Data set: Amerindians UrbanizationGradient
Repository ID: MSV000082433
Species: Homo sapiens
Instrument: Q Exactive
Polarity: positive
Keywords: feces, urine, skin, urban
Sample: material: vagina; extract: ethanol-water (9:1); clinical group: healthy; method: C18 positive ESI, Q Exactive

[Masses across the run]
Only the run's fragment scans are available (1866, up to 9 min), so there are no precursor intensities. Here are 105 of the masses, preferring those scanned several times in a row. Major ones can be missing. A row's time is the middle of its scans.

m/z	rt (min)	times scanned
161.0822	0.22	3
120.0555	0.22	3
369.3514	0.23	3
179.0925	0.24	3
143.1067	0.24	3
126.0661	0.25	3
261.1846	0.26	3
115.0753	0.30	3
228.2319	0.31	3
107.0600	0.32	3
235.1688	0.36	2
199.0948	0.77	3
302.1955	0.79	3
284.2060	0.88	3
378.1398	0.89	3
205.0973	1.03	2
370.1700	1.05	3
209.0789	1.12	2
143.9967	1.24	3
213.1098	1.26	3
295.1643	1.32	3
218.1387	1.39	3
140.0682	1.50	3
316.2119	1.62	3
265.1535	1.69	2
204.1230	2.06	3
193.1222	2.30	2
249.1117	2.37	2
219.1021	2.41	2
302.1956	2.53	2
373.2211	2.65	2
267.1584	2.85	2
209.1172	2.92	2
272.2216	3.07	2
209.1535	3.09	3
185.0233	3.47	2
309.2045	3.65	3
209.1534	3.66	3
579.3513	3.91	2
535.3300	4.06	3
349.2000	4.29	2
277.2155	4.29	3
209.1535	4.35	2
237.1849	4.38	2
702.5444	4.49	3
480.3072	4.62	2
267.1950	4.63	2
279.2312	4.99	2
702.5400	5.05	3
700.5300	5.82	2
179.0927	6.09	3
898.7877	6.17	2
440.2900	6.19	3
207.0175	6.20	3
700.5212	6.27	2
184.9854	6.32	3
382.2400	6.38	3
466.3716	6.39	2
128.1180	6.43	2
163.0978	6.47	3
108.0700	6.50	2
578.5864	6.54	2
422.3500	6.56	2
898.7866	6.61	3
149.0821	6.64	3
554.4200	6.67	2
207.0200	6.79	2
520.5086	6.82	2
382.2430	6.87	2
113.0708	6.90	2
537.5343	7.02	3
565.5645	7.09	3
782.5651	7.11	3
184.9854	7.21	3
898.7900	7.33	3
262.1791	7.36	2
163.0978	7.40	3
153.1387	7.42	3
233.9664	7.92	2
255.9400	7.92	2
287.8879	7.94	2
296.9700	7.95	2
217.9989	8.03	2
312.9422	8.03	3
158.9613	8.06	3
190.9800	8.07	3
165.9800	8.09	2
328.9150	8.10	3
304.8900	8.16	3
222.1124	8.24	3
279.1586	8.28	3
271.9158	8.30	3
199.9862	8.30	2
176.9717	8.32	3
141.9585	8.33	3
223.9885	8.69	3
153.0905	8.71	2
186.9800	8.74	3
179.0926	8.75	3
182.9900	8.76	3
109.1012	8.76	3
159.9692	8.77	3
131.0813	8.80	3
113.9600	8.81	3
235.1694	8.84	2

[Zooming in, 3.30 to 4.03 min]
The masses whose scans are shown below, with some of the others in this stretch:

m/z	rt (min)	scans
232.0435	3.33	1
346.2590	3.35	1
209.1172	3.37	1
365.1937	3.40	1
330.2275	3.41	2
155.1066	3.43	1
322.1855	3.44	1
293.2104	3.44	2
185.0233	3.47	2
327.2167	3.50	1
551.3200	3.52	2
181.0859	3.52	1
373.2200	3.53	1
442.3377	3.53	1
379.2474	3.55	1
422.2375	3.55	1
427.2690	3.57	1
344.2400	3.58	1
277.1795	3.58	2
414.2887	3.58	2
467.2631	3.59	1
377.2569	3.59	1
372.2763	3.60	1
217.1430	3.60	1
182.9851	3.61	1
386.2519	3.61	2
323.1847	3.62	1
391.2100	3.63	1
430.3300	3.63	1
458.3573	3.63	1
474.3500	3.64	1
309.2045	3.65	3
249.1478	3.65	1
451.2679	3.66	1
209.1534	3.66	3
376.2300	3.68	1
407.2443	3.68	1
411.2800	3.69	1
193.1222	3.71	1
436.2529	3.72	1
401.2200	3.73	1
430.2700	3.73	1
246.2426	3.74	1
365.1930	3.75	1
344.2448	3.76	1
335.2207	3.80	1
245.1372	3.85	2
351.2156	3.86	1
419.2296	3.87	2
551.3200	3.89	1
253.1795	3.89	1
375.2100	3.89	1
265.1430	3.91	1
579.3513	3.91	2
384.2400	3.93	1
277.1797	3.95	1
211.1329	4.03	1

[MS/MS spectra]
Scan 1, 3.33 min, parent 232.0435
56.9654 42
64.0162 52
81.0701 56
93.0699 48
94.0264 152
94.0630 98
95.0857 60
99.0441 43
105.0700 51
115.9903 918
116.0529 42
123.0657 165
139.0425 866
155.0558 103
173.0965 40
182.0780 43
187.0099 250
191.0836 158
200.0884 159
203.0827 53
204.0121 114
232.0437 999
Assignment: Losses from the precursor: C2H4 to 204.0121. Small ions: 105.0700 C8H9+.

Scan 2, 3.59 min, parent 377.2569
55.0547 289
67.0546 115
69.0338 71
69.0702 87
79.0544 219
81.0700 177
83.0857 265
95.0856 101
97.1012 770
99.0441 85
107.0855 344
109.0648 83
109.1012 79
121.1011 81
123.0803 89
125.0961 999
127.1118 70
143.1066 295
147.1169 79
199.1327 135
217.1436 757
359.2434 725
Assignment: Small ions: 147.1169 C11H15+, 109.1012 C8H13+, 107.0855 C8H11+, 97.1012 C7H13+, 95.0856 C7H11+, 83.0857 C6H11+, 81.0700 C6H9+, 79.0544 C6H7+, 69.0702 C5H9+, 69.0338 C4H5O+, 67.0546 C5H7+, 55.0547 C4H7+.

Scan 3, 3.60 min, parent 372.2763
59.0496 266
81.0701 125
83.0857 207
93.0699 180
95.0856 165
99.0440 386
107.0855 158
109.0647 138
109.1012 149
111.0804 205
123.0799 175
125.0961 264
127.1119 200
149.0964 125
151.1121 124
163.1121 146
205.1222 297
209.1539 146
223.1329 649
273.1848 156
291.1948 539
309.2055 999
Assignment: Likely formula C20H34O5 ([M+NH4]+, ion C20H38NO5+). Confidence 0.80.
Assigned peaks: 309.2055: C18H29O4+ | 291.1948: C18H27O3+ | 273.1848: C18H25O2+ | 209.1539: C13H21O2+ | 163.1121: C11H15O+ | 151.1121: C10H15O+ | 149.0964: C10H13O+ | 127.1119: C8H15O+ | 125.0961: C8H13O+ | 123.0799: C8H11O+ | 111.0804: C7H11O+ | 109.1012: C8H13+ | 109.0647: C7H9O+ | 107.0855: C8H11+ | 99.0440: C5H7O2+ | 95.0856: C7H11+ | 93.0699: C7H9+ | 83.0857: C6H11+ | 81.0701: C6H9+ | 59.0496: C3H7O+

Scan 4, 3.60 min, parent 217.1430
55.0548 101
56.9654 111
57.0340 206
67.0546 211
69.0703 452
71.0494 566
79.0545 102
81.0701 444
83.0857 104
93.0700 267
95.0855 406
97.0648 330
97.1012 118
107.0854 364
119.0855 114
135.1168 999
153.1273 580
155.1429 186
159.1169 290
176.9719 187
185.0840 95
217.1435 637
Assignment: Likely Undecanedioic acid, O=C(O)CCCCCCCCCC(=O)O (C11H20O4, [M+H]+). Confidence 0.84.
Structure candidates for C11H20O4 [M+H]+, most likely first: 0.84 Undecanedioic acid, O=C(O)CCCCCCCCCC(=O)O | 0.16 not listed
Assigned peaks: 217.1435: precursor | 155.1429: C10H19O+ (loss of CH2O3) | 153.1273: C10H17O+ (loss of CH2O2 + H2O) | 135.1168: C10H15+ | 119.0855: C9H11+ | 107.0854: C8H11+ | 97.1012: C7H13+ | 97.0648: C6H9O+ | 95.0855: C7H11+ | 93.0700: C7H9+ | 83.0857: C6H11+ | 81.0701: C6H9+ | 79.0545: C6H7+ | 71.0494: C4H7O+ | 69.0703: C5H9+ | 67.0546: C5H7+ | 57.0340: C3H5O+ | 55.0548: C4H7+

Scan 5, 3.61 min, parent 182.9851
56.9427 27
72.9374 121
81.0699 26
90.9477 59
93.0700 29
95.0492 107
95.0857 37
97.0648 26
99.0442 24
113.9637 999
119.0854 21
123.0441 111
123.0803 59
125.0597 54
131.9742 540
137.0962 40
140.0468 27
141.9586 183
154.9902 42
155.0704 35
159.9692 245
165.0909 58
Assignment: Reads as iron adduct ion (FeC5H7N2O2+). This scan alone may not settle the call. Confidence 0.92.

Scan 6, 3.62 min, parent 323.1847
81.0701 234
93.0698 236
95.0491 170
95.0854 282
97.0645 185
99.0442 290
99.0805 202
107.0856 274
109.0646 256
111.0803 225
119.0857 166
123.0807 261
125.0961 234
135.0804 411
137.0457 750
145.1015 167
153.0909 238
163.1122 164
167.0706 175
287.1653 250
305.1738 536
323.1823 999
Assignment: Losses from the precursor: H2O to 305.1738. Small ions: 163.1122 C11H15O+, 145.1015 C11H13+, 123.0807 C8H11O+, 119.0857 C9H11+, 107.0856 C8H11+, 95.0854 C7H11+, 93.0698 C7H9+, 81.0701 C6H9+.

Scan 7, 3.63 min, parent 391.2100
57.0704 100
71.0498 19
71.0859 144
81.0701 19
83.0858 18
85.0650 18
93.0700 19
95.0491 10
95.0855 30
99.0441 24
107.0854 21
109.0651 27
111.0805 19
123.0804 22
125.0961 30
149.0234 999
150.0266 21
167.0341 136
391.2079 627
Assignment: Tentative composition C20H32NaO6+. Confidence 0.67.
Assigned peaks: 391.2079: precursor | 167.0341: C8H7O4+ | 149.0234: C8H5O3+ | 71.0859: C5H11+ | 57.0704: C4H9+

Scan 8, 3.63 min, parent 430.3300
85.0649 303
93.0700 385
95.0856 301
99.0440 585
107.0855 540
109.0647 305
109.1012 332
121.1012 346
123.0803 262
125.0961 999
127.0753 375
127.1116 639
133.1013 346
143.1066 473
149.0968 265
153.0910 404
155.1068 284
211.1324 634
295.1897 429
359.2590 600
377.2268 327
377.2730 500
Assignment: Candidate ion formulas, none certain: C27H44NO3+, score 0.43. Small ions: 149.0968 C10H13O+, 133.1013 C10H13+, 109.1012 C8H13+, 107.0855 C8H11+, 95.0856 C7H11+, 93.0700 C7H9+.

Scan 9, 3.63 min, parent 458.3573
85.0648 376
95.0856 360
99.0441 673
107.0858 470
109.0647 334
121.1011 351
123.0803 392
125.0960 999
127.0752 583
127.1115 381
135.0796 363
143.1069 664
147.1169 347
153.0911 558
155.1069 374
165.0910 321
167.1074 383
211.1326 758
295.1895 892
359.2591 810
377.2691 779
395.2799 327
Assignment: Small ions: 155.1069 C9H15O2+, 147.1169 C11H15+, 143.1069 C8H15O2+, 107.0858 C8H11+, 95.0856 C7H11+.

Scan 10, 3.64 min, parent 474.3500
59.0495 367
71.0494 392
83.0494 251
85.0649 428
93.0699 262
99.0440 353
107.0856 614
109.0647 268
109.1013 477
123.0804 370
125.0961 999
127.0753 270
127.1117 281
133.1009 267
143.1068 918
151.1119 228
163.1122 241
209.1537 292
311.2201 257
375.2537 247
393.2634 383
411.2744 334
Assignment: Small ions: 163.1122 C11H15O+, 133.1009 C10H13+, 109.1013 C8H13+, 107.0856 C8H11+, 93.0699 C7H9+, 83.0494 C5H7O+, 71.0494 C4H7O+, 59.0495 C3H7O+.

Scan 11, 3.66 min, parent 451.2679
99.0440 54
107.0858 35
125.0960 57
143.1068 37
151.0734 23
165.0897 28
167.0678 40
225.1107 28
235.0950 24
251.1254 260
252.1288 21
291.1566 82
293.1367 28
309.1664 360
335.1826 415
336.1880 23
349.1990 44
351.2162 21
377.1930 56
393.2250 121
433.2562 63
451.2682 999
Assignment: Tentative composition C25H39O7+. This scan alone may not settle the call.

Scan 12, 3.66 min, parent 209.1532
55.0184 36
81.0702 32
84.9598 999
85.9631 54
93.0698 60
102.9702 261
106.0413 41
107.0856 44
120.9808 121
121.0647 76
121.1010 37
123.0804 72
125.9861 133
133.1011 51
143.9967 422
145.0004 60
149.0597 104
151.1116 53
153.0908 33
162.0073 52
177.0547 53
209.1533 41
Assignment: Ion formula C13H21O2+; adduct and structure open. This scan alone may not settle the call. Some main peaks are unassigned, so the spectrum may be mixed.

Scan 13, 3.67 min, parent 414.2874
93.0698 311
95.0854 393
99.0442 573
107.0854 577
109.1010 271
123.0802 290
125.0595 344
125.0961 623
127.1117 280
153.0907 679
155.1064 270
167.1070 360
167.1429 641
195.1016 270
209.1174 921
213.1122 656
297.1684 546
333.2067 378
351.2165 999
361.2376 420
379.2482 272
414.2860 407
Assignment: Tentative composition C22H40NO6+. This scan alone may not settle the call. Confidence 0.62.
Assigned peaks: 414.2860: precursor | 379.2482: C22H35O5+ (loss of H2O + NH3) | 361.2376: C22H33O4+ (loss of 2 H2O + NH3) | 351.2165: C20H31O5+ | 333.2067: C20H29O4+ | 297.1684: C16H25O5+ | 213.1122: C11H17O4+ | 209.1174: C12H17O3+ | 195.1016: C11H15O3+ | 167.1429: C11H19O+ | 167.1070: C10H15O2+ | 155.1064: C9H15O2+ | 153.0907: C9H13O2+ | 127.1117: C8H15O+ | 125.0961: C8H13O+ | 125.0595: C7H9O2+ | 123.0802: C8H11O+ | 109.1010: C8H13+ | 107.0854: C8H11+ | 99.0442: C5H7O2+ | 95.0854: C7H11+ | 93.0698: C7H9+

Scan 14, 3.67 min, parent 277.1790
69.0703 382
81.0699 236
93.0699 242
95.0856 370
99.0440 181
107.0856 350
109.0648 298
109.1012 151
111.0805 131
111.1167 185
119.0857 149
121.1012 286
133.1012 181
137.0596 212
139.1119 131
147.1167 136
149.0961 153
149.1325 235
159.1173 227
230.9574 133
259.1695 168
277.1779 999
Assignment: Tentative composition C15H26NaO3+. Confidence 0.72.
Assigned peaks: 277.1779: precursor | 159.1173: C12H15+ | 149.1325: C11H17+ | 149.0961: C10H13O+ | 147.1167: C11H15+ | 139.1119: C9H15O+ | 137.0596: C8H9O2+ | 133.1012: C10H13+ | 119.0857: C9H11+ | 111.1167: C8H15+ | 111.0805: C7H11O+ | 109.1012: C8H13+ | 109.0648: C7H9O+ | 107.0856: C8H11+ | 99.0440: C5H7O2+ | 95.0856: C7H11+ | 93.0699: C7H9+ | 81.0699: C6H9+ | 69.0703: C5H9+

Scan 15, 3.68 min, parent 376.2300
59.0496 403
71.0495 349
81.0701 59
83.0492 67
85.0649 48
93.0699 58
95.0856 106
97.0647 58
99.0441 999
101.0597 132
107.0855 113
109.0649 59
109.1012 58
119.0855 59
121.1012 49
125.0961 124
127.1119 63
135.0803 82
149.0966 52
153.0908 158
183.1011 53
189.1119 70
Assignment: Candidate ion formulas, none certain: C22H34NO2S+, score 0.32. Small ions: 149.0966 C10H13O+, 119.0855 C9H11+, 109.1012 C8H13+, 107.0855 C8H11+, 95.0856 C7H11+, 93.0699 C7H9+, 81.0701 C6H9+, 71.0495 C4H7O+, 59.0496 C3H7O+.

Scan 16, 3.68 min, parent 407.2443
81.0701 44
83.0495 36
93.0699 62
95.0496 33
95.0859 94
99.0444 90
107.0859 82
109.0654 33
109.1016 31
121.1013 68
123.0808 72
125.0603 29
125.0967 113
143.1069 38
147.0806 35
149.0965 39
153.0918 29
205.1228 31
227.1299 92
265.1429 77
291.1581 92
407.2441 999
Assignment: Small ions: 153.0918 C9H13O2+, 149.0965 C10H13O+, 143.1069 C8H15O2+, 125.0967 C8H13O+, 125.0603 C7H9O2+, 123.0808 C8H11O+, 109.1016 C8H13+, 109.0654 C7H9O+, 107.0859 C8H11+, 99.0444 C5H7O2+, 95.0859 C7H11+, 95.0496 C6H7O+, 93.0699 C7H9+, 83.0495 C5H7O+, 81.0701 C6H9+.

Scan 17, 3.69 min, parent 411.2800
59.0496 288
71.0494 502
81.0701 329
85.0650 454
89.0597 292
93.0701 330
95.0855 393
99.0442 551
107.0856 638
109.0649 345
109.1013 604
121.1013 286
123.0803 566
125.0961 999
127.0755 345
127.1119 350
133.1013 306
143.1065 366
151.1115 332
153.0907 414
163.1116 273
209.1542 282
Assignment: Small ions: 133.1013 C10H13+, 109.1013 C8H13+, 107.0856 C8H11+, 95.0855 C7H11+, 93.0701 C7H9+, 89.0597 C4H9O2+, 85.0650 C5H9O+, 81.0701 C6H9+, 71.0494 C4H7O+, 59.0496 C3H7O+. Possible markers: 89.0597 (polyethylene glycol unit).

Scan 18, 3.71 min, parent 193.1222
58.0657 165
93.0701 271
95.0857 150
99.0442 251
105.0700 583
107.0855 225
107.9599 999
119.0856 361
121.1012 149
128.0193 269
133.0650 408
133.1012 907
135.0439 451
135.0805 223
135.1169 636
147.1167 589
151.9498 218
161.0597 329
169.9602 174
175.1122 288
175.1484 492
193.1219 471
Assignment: Likely formula C12H16O2 ([M+H]+, ion C12H17O2+). Confidence 0.79.
Assigned peaks: 193.1219: precursor | 175.1122: C12H15O+ (loss of H2O) | 147.1167: C11H15+ (loss of CH2O2) | 135.1169: C10H15+ (loss of C2H2O2) | 135.0805: C9H11O+ (loss of C3H6O) | 135.0439: C8H7O2+ (loss of C4H10) | 133.1012: C10H13+ (loss of C2H4O2) | 133.0650: C9H9O+ (loss of C3H8O) | 119.0856: C9H11+ (loss of C3H6O2) | 107.0855: C8H11+ (loss of C4H6O2) | 105.0700: C8H9+ (loss of C4H8O2) | 99.0442: C5H7O2+ (loss of C7H10) | 95.0857: C7H11+ (loss of C5H6O2) | 93.0701: C7H9+

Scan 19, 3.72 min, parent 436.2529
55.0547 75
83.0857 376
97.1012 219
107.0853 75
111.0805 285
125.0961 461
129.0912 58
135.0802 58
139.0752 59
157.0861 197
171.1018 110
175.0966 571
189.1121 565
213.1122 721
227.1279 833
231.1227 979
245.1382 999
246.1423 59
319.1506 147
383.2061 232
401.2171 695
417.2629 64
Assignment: Tentative composition C20H38NO9+.
Assigned peaks: 401.2171: C20H33O8+ (loss of H2O + NH3) | 383.2061: C20H31O7+ (loss of 2 H2O + NH3) | 245.1382: C12H21O5+ | 231.1227: C11H19O5+ | 227.1279: C12H19O4+ | 213.1122: C11H17O4+ | 189.1121: C9H17O4+ | 175.0966: C8H15O4+ | 171.1018: C9H15O3+ | 157.0861: C8H13O3+ | 139.0752: C8H11O2+ | 135.0802: C9H11O+ | 129.0912: C7H13O2+ | 125.0961: C8H13O+ | 111.0805: C7H11O+ | 107.0853: C8H11+ | 97.1012: C7H13+ | 83.0857: C6H11+ | 55.0547: C4H7+

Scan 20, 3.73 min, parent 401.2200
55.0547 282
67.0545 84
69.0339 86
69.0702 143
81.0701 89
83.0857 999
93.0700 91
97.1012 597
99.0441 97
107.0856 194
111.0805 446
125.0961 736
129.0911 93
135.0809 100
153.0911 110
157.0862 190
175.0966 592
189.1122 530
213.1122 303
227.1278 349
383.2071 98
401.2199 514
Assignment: Candidate ion formulas, none certain: C21H29N4O4+, score 0.12. Small ions: 157.0862 C8H13O3+, 135.0809 C9H11O+, 107.0856 C8H11+, 97.1012 C7H13+, 93.0700 C7H9+, 83.0857 C6H11+, 81.0701 C6H9+, 69.0702 C5H9+, 69.0339 C4H5O+, 67.0545 C5H7+, 55.0547 C4H7+.

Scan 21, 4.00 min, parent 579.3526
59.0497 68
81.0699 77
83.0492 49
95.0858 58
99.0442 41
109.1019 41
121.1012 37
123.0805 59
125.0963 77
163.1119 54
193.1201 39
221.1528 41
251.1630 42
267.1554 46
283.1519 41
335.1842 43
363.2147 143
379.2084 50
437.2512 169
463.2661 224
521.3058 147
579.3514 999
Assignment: Tentative composition C32H51O9+. This ion alone may not settle the call. Confidence 0.61.
Assigned peaks: 579.3514: precursor | 437.2512: C24H37O7+ | 363.2147: C21H31O5+ | 335.1842: C19H27O5+ | 251.1630: C15H23O3+ | 221.1528: C14H21O2+ | 163.1119: C11H15O+ | 125.0963: C8H13O+ | 123.0805: C8H11O+ | 109.1019: C8H13+ | 99.0442: C5H7O2+ | 95.0858: C7H11+ | 83.0492: C5H7O+ | 81.0699: C6H9+ | 59.0497: C3H7O+

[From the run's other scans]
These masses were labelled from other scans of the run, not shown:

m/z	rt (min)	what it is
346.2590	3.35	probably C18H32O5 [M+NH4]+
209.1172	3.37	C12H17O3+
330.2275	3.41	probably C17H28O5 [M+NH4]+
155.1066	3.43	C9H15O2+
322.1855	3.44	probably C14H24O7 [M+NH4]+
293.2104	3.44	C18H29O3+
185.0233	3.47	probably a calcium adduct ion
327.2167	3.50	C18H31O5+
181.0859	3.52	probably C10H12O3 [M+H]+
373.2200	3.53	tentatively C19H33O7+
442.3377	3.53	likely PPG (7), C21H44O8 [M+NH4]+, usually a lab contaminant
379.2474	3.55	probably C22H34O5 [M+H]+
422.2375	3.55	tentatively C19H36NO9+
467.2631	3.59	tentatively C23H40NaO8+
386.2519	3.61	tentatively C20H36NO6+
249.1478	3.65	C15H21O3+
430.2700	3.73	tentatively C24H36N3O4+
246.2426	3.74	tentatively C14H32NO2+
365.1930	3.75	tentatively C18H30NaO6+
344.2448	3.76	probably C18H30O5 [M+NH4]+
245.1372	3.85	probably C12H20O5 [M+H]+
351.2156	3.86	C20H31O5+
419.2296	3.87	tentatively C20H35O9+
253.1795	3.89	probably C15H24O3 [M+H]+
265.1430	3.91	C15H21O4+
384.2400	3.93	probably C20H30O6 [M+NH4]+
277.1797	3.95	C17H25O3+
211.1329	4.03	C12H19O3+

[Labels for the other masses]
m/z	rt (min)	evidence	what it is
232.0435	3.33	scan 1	no label
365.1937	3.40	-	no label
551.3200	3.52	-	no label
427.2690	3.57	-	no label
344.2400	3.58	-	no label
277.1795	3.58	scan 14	tentatively C15H26NaO3+
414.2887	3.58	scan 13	tentatively C22H40NO6+
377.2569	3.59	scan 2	no label
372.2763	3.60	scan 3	probably C20H34O5 [M+NH4]+
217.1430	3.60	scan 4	likely Undecanedioic acid, C11H20O4 [M+H]+
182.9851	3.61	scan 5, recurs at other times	probably an iron adduct ion (perhaps background, or a peak's tail)
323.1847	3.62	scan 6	no label
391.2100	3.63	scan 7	tentatively C20H32NaO6+
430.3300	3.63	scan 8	no label
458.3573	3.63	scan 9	no label
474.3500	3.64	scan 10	no label
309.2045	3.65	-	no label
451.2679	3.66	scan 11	tentatively C25H39O7+
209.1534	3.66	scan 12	probably C13H21O2+ (the spectrum may be mixed)
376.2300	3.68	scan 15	no label
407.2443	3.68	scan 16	no label
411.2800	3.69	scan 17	no label
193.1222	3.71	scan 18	probably C12H16O2 [M+H]+
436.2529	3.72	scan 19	tentatively C20H38NO9+
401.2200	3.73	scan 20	no label
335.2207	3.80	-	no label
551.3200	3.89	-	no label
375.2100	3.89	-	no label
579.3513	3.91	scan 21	tentatively C32H51O9+